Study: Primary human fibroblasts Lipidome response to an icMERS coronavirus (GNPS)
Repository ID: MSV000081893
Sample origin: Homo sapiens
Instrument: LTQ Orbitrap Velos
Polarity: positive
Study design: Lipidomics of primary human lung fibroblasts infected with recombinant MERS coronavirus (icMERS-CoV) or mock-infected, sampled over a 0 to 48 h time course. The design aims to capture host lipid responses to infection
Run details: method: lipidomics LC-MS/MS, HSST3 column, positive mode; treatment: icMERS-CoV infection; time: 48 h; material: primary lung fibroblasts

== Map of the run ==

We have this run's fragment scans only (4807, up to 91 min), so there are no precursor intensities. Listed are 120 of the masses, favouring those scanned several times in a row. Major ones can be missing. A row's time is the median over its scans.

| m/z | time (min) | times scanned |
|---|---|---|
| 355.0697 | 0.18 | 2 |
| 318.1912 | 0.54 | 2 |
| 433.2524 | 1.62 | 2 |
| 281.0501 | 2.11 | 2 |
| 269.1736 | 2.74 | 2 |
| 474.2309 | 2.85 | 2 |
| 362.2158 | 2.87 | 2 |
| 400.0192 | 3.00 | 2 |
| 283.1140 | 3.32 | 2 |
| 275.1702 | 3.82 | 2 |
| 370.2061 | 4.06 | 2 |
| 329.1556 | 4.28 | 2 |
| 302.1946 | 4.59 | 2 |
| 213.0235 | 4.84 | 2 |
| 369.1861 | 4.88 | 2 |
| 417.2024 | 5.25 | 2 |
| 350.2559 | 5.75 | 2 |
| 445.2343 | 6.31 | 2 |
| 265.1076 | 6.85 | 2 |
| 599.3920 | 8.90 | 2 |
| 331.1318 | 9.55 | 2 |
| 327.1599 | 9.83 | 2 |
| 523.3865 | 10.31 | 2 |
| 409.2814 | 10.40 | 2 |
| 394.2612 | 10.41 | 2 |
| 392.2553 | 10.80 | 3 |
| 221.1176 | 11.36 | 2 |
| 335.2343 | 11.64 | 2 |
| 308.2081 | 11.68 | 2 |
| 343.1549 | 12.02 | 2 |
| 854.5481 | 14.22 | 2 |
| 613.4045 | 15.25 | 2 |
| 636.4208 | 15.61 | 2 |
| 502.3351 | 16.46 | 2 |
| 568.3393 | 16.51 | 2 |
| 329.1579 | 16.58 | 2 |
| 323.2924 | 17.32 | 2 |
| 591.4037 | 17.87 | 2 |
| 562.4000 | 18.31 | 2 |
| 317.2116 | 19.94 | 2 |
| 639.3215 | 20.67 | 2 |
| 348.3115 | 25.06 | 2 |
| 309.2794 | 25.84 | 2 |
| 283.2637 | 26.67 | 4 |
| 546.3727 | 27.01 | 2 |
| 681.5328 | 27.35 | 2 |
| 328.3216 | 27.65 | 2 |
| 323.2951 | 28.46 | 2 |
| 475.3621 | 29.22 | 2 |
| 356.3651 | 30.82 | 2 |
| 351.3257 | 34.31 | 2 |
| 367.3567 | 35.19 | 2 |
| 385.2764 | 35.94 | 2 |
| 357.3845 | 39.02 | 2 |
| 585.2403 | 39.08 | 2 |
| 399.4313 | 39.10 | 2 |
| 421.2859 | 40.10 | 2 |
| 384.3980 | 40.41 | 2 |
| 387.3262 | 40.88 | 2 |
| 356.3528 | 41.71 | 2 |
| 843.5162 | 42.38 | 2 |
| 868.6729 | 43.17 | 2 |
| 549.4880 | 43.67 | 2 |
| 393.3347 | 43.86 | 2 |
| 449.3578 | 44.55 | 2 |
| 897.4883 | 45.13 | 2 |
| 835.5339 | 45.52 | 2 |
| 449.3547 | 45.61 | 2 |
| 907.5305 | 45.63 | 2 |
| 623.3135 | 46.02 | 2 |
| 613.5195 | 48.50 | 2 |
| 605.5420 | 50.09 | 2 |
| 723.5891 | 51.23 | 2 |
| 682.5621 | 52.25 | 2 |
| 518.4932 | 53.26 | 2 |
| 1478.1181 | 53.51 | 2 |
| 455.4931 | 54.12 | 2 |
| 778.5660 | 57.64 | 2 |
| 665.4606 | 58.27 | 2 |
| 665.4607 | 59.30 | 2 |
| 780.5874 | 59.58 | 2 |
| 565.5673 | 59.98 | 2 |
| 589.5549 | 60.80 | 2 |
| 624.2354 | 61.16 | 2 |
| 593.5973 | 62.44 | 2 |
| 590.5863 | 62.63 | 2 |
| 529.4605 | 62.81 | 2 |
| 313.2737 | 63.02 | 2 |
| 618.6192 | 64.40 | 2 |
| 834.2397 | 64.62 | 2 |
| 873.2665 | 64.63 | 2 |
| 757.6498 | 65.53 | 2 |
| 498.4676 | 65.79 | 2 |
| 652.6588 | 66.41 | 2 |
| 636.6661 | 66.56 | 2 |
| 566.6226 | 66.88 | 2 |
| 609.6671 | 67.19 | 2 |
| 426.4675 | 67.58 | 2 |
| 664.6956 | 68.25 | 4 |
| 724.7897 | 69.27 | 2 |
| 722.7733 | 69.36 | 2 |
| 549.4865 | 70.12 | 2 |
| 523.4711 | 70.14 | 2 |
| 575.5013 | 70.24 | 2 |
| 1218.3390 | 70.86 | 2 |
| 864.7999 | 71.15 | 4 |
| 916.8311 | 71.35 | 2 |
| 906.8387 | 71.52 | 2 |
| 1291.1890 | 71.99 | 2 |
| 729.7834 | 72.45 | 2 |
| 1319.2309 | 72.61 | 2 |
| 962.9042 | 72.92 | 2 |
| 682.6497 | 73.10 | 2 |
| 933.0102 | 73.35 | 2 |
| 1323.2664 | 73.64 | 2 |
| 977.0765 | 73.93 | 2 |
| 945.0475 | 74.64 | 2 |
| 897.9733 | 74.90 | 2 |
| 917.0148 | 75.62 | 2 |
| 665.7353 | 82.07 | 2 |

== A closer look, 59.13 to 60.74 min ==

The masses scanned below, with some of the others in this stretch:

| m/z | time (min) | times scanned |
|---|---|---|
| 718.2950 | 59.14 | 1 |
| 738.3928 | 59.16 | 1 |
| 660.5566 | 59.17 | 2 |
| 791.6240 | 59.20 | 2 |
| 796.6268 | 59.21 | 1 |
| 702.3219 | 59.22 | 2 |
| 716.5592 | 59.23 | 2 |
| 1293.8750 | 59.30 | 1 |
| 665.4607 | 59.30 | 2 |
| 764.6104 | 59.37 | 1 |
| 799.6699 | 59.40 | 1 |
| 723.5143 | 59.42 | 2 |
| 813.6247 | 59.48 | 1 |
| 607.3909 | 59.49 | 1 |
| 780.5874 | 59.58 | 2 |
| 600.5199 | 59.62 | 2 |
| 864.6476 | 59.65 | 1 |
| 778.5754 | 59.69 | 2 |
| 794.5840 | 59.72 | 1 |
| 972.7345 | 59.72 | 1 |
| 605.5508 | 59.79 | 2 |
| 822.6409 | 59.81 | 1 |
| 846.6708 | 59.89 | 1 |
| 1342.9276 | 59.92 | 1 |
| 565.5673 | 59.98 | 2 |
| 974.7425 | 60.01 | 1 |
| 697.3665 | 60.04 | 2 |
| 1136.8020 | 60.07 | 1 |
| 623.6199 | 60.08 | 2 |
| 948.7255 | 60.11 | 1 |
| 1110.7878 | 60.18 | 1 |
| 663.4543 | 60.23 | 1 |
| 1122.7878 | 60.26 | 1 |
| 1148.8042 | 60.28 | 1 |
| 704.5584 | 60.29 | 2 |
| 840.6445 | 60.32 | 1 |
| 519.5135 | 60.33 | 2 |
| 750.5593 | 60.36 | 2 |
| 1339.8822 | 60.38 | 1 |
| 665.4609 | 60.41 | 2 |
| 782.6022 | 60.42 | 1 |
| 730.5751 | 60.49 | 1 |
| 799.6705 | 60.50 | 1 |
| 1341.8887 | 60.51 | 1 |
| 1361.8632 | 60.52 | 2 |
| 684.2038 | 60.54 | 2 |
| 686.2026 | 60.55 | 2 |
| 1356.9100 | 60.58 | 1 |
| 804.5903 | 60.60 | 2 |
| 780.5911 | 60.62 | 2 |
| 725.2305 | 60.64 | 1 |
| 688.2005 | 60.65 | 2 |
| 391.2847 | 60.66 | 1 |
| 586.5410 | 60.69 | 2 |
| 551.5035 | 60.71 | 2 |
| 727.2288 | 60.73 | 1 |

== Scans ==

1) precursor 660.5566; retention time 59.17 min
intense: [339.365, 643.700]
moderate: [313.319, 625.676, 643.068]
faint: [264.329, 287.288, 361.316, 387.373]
Ion formula C41H74NO5+; adduct and structure open. A better scan would help confirm this. Much of the strong signal is not assigned to this ion.

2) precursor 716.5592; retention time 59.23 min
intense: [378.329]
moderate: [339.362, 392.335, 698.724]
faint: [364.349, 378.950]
C40H79NO7P+; most likely C40H78NO7P as [M+H]+. No structure assigned. A better scan would help confirm this. Confidence 0.93.

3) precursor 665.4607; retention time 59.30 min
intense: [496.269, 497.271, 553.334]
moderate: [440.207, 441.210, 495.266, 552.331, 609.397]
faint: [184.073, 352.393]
Precursor loses C4H8 to 609.397. Ion formula probably C42H64O4P+. What was isolated is the M+2 isotope of that ion.

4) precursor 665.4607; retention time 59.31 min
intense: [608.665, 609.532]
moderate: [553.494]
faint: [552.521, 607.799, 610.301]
Ion formula probably C42H64O4P+. What was isolated is the M+2 isotope of that ion.

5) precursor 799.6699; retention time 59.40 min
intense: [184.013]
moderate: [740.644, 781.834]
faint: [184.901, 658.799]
C46H92N2O6P+; most likely C46H91N2O6P as [M+H]+. No structure assigned. A better scan would help confirm this. Confidence 0.82.

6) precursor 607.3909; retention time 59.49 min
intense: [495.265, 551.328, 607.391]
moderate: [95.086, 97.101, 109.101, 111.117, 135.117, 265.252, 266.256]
Precursor loses C4H8 to 551.328. Assigned ions: 551.328 C34H48O4P+, 495.265 C30H40O4P+, 109.101 C8H13+, 95.086 C7H11+. C38H56O4P+; most likely C38H55O4P as [M+H]+. No structure assigned. Confidence 0.80.
Candidates for C38H55O4P [M+H]+, with the chance of each:
CC(C)(C)c1ccc(OP(=O)(Oc2ccc(C(C)(C)C)cc2C(C)(C)C)Oc2ccc(C(C)(C)C)cc2C(C)(C)C)cc1 (in silico) 15%
(2-tert-butylphenyl) bis(2,4-ditert-butylphenyl) phosphate, CC(C)(C)c1ccc(OP(=O)(Oc2ccccc2C(C)(C)C)Oc2ccc(C(C)(C)C)cc2C(C)(C)C)c(C(C)(C)C)c1 6%
none of these 79%

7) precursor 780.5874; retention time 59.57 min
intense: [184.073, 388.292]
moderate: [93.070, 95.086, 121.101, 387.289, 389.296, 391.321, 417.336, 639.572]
Precursor loses C2H8NO4P to 639.572. Ion formula probably C45H83NO7P+. A better scan would help confirm this. Confidence 0.74.

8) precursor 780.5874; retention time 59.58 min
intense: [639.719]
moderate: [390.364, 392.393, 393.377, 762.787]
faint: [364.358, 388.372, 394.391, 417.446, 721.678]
Ion formula probably C45H83NO7P+. A better scan would help confirm this. Much of the strong signal is not assigned to this ion.

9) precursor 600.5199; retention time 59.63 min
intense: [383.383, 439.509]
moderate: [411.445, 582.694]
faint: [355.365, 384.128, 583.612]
Ion formula C35H70NO6+; adduct and structure open. A better scan would help confirm this. Much of the strong signal is not assigned to this ion.

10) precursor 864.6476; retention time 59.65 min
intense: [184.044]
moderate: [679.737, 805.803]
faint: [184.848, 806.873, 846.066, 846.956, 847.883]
Ion formula probably C50H91NO8P+.

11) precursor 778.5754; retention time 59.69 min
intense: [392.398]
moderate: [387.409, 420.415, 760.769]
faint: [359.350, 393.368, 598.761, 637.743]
Ion formula C45H81NO7P+; adduct and structure open. A better scan would help confirm this.

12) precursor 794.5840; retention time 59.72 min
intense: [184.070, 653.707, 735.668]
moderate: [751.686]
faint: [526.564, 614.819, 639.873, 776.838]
Ion formula probably C44H86KNO6P+. Another ion of the same compound would help confirm this. Much of the strong signal is not assigned to this ion.

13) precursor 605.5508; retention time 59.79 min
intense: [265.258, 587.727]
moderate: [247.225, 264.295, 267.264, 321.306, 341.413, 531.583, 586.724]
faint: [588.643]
Ion formula probably C39H73O4+.

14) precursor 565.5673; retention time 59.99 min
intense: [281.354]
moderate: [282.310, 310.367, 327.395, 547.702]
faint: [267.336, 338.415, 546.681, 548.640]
Ion formula C36H73N2O2+; adduct and structure open. A better scan would help confirm this. Much of the strong signal is not assigned to this ion.

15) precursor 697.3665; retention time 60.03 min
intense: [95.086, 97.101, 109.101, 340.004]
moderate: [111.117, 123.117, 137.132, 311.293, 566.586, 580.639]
By mass alone: 123.117 C9H15+, 111.117 C8H15+, 109.101 C8H13+, 97.101 C7H13+, 95.086 C7H11+.

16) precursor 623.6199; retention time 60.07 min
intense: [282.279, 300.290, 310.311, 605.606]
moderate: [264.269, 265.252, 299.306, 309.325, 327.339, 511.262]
Precursor loses H2O to 605.606. Formula candidates: C38H79N4O2+ 0.16.

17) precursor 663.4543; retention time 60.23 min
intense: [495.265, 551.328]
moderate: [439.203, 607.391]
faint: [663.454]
Precursor loses C4H8 to 607.391. [M+H]+ of C42H63O4P; probably Tris(2,4-di-tert-butylphenyl)phosphate, CC(C)(C)c1ccc(OP(=O)(Oc2ccc(C(C)(C)C)cc2C(C)(C)C)Oc2ccc(C(C)(C)C)cc2C(C)(C)C)c(C(C)(C)C)c1 or a near isomer. Confidence 0.75. Class: Organic phosphoric acids and derivatives.
Candidates for C42H63O4P [M+H]+, with the chance of each:
Tris(2,4-di-tert-butylphenyl)phosphate, CC(C)(C)c1ccc(OP(=O)(Oc2ccc(C(C)(C)C)cc2C(C)(C)C)Oc2ccc(C(C)(C)C)cc2C(C)(C)C)c(C(C)(C)C)c1 40%
tris(3,5-ditert-butylphenyl) phosphate, CC(C)(C)c1cc(OP(=O)(Oc2cc(C(C)(C)C)cc(C(C)(C)C)c2)Oc2cc(C(C)(C)C)cc(C(C)(C)C)c2)cc(C(C)(C)C)c1 4%
none of these 56%

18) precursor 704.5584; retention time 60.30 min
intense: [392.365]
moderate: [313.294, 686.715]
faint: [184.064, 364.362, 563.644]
Ion formula probably C39H79NO7P+. Confidence 0.51.

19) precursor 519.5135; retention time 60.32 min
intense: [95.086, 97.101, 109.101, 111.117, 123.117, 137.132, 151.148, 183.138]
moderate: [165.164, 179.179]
Fragments: 123.117 C9H15+, 109.101 C8H13+. C35H67O2+; most likely C35H66O2 as [M+H]+. No structure assigned. Confidence 0.81.
Candidates for C35H66O2 [M+H]+, with the chance of each:
CCCCCCCCCCCCCCCCCCCCCCCCCCCCCCC1=CC(C)OC1=O (in silico) 12%
none of these 88%

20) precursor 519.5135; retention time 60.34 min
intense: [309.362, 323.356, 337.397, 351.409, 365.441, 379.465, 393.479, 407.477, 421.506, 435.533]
Ion formula probably C35H67O2+. A better scan would help confirm this. Much of the strong signal is not assigned to this ion.

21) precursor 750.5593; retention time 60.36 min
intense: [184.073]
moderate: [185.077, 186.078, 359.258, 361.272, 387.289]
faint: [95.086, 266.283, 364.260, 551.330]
By mass alone: 95.086 C7H11+.

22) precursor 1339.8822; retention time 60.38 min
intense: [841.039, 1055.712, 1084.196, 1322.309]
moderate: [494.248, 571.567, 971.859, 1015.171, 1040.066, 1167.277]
Ion formula probably C68H127N2O23+. Another ion of the same compound would help confirm this. Much of the strong signal is not assigned to this ion.

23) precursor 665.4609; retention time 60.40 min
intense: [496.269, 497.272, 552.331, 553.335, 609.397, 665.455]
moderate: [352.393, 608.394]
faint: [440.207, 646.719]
Precursor loses C4H8 to 609.397. Ion formula probably C42H64O4P+. What was isolated is the M+2 isotope of that ion.

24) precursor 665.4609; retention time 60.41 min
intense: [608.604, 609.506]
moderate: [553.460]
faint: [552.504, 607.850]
Ion formula probably C42H64O4P+. What was isolated is the M+2 isotope of that ion.

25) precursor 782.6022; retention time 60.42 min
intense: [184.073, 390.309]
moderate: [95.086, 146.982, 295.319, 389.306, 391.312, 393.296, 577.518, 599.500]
By mass alone: 95.086 C7H11+.

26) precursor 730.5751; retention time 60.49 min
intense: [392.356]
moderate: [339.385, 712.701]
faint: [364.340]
Ion formula probably C41H81NO7P+. Confidence 0.81.

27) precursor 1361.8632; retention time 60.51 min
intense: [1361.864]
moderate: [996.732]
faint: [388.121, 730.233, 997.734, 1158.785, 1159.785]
Precursor loses C8H13NO5 to 1158.785. C68H126N2NaO23+; most likely C68H126N2O23 as [M+Na]+. No structure assigned. Confidence 0.85.
Candidates for C68H126N2O23 [M+Na]+, with the chance of each:
Gb4Cer d18:1/24:0, CCCCCCCCCCCCCC=CC(O)C(COC1OC(CO)C(OC2OC(CO)C(OC3OC(CO)C(O)C(OC4OC(CO)C(O)C(O)C4NC(C)=O)C3O)C(O)C2O)C(O)C1O)NC(=O)CCCCCCCCCCCCCCCCCCCCCCC 12%
none of these 88%

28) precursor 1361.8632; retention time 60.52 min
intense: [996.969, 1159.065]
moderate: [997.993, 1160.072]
Ion formula probably C68H126N2NaO23+. A better scan would help confirm this.

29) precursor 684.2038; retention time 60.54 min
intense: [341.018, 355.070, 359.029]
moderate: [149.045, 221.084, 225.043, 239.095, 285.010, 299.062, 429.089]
Likely siloxane background ion. Confidence 0.95.

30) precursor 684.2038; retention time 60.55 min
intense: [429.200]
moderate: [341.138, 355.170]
Likely siloxane background ion. A better scan would help confirm this. Confidence 0.93.

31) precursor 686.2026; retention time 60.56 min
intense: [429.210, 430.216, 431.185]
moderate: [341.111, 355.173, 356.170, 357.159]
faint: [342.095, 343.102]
Likely siloxane background ion. A better scan would help confirm this. Confidence 0.93.

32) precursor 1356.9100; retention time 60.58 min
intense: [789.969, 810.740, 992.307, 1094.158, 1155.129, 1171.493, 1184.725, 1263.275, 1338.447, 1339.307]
Appears at about the same time as scan 27, and together they fit one molecule, C68H126N2O23, as [M+Na]+ there and [M+NH4]+ here. So this ion is probably C68H130N3O23+.

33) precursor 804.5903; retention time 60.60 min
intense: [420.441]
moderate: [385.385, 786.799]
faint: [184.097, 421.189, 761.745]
Ion formula C47H83NO7P+; adduct and structure open. A better scan would help confirm this. Much of the strong signal is not assigned to this ion.

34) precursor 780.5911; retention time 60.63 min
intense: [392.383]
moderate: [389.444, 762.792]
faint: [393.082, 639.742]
Ion formula C45H83NO7P+; adduct and structure open. A better scan would help confirm this. Much of the strong signal is not assigned to this ion.

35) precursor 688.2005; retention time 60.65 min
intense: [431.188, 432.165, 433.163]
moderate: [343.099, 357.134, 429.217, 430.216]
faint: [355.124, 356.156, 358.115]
Formula candidates: C29H39NO16P+ 0.14.

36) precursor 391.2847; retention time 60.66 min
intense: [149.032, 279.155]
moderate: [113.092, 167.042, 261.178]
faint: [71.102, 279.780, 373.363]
Ion formula probably C24H39O4+. A better scan would help confirm this. Much of the strong signal is not assigned to this ion.

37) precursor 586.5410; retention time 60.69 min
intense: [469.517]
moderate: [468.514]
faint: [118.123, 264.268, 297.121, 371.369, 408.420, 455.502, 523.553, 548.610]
Ion formula probably C35H72NO5+. A better scan would help confirm this.

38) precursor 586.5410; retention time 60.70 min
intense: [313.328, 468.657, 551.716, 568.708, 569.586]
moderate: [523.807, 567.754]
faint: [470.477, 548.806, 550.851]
Ion formula probably C35H72NO5+. A better scan would help confirm this. Much of the strong signal is not assigned to this ion.

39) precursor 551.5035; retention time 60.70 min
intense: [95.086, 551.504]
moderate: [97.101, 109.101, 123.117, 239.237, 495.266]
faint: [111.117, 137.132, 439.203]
Ion formula C35H67O4+; adduct and structure open. Confidence 1.00.

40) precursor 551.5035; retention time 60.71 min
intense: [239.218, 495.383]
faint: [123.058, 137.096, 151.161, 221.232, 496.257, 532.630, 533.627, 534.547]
Ion formula C35H67O4+; adduct and structure open. A better scan would help confirm this.

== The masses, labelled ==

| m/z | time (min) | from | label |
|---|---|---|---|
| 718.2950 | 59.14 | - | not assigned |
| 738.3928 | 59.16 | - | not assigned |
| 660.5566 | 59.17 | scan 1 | probably C41H74NO5+ (the spectrum may be mixed) |
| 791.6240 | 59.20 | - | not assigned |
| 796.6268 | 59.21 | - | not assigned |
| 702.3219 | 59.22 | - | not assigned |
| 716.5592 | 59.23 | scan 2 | probably C40H78NO7P [M+H]+ |
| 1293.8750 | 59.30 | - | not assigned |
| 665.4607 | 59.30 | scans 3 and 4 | perhaps an isotope peak of C42H64O4P+ |
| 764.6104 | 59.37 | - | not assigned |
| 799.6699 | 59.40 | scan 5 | probably C46H91N2O6P [M+H]+ |
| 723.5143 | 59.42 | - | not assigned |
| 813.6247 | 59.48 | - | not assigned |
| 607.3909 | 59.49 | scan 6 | probably C38H55O4P [M+H]+ |
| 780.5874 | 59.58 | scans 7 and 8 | tentatively C45H83NO7P+ |
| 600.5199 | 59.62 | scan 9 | probably C35H70NO6+ (the spectrum may be mixed) |
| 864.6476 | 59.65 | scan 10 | tentatively C50H91NO8P+ |
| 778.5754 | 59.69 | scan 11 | probably C45H81NO7P+ |
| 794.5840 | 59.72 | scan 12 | tentatively C44H86KNO6P+ (the spectrum may be mixed) |
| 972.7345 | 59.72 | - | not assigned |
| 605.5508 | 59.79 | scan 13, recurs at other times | tentatively C39H73O4+ (perhaps background, or a peak's tail) |
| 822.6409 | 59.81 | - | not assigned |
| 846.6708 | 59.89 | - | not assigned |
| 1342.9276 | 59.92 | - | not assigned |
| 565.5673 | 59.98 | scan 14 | probably C36H73N2O2+ (the spectrum may be mixed) |
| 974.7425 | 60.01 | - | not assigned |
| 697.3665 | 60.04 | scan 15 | not assigned |
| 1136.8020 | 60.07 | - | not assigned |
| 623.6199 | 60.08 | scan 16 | not assigned |
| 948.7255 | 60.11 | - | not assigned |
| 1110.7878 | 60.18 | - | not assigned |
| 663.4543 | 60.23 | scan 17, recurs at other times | likely Tris(2,4-di-tert-butylphenyl)phosphate or an isomer, C42H63O4P [M+H]+, usually a lab contaminant (perhaps background, or a peak's tail) |
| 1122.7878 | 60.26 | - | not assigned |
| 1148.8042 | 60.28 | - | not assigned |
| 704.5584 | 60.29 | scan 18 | tentatively C39H79NO7P+ |
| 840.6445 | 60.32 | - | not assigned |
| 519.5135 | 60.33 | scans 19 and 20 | probably C35H66O2 [M+H]+ |
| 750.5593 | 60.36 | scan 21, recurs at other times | not assigned (perhaps background, or a peak's tail) |
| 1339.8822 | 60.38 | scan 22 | tentatively C68H127N2O23+ (the spectrum may be mixed) |
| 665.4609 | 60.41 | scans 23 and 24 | perhaps an isotope peak of C42H64O4P+ |
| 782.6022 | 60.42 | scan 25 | not assigned |
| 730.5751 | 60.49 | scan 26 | tentatively C41H81NO7P+ |
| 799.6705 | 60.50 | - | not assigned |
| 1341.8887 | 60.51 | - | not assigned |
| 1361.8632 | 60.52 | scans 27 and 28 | probably C68H126N2O23 [M+Na]+ |
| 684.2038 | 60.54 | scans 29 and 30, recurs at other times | probably a siloxane background ion (perhaps background, or a peak's tail) |
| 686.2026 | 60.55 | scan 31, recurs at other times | probably a siloxane background ion (perhaps background, or a peak's tail) |
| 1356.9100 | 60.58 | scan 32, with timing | probably [M+NH4]+ of the molecule that gives 1361.8632 (C68H126N2O23) |
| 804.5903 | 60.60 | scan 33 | probably C47H83NO7P+ (the spectrum may be mixed) |
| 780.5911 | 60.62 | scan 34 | probably C45H83NO7P+ (the spectrum may be mixed) |
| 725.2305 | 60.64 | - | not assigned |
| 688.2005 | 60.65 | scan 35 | not assigned |
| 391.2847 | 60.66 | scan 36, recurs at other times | tentatively C24H39O4+ (the spectrum may be mixed) (perhaps background, or a peak's tail) |
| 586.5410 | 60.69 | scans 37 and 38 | tentatively C35H72NO5+ |
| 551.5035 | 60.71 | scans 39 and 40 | C35H67O4+ |
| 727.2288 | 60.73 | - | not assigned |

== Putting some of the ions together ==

- At 60.52 min, 2 masses probably come from one molecule, C68H126N2O23: 1361.8632 [M+Na]+ and 1356.9100 [M+NH4]+.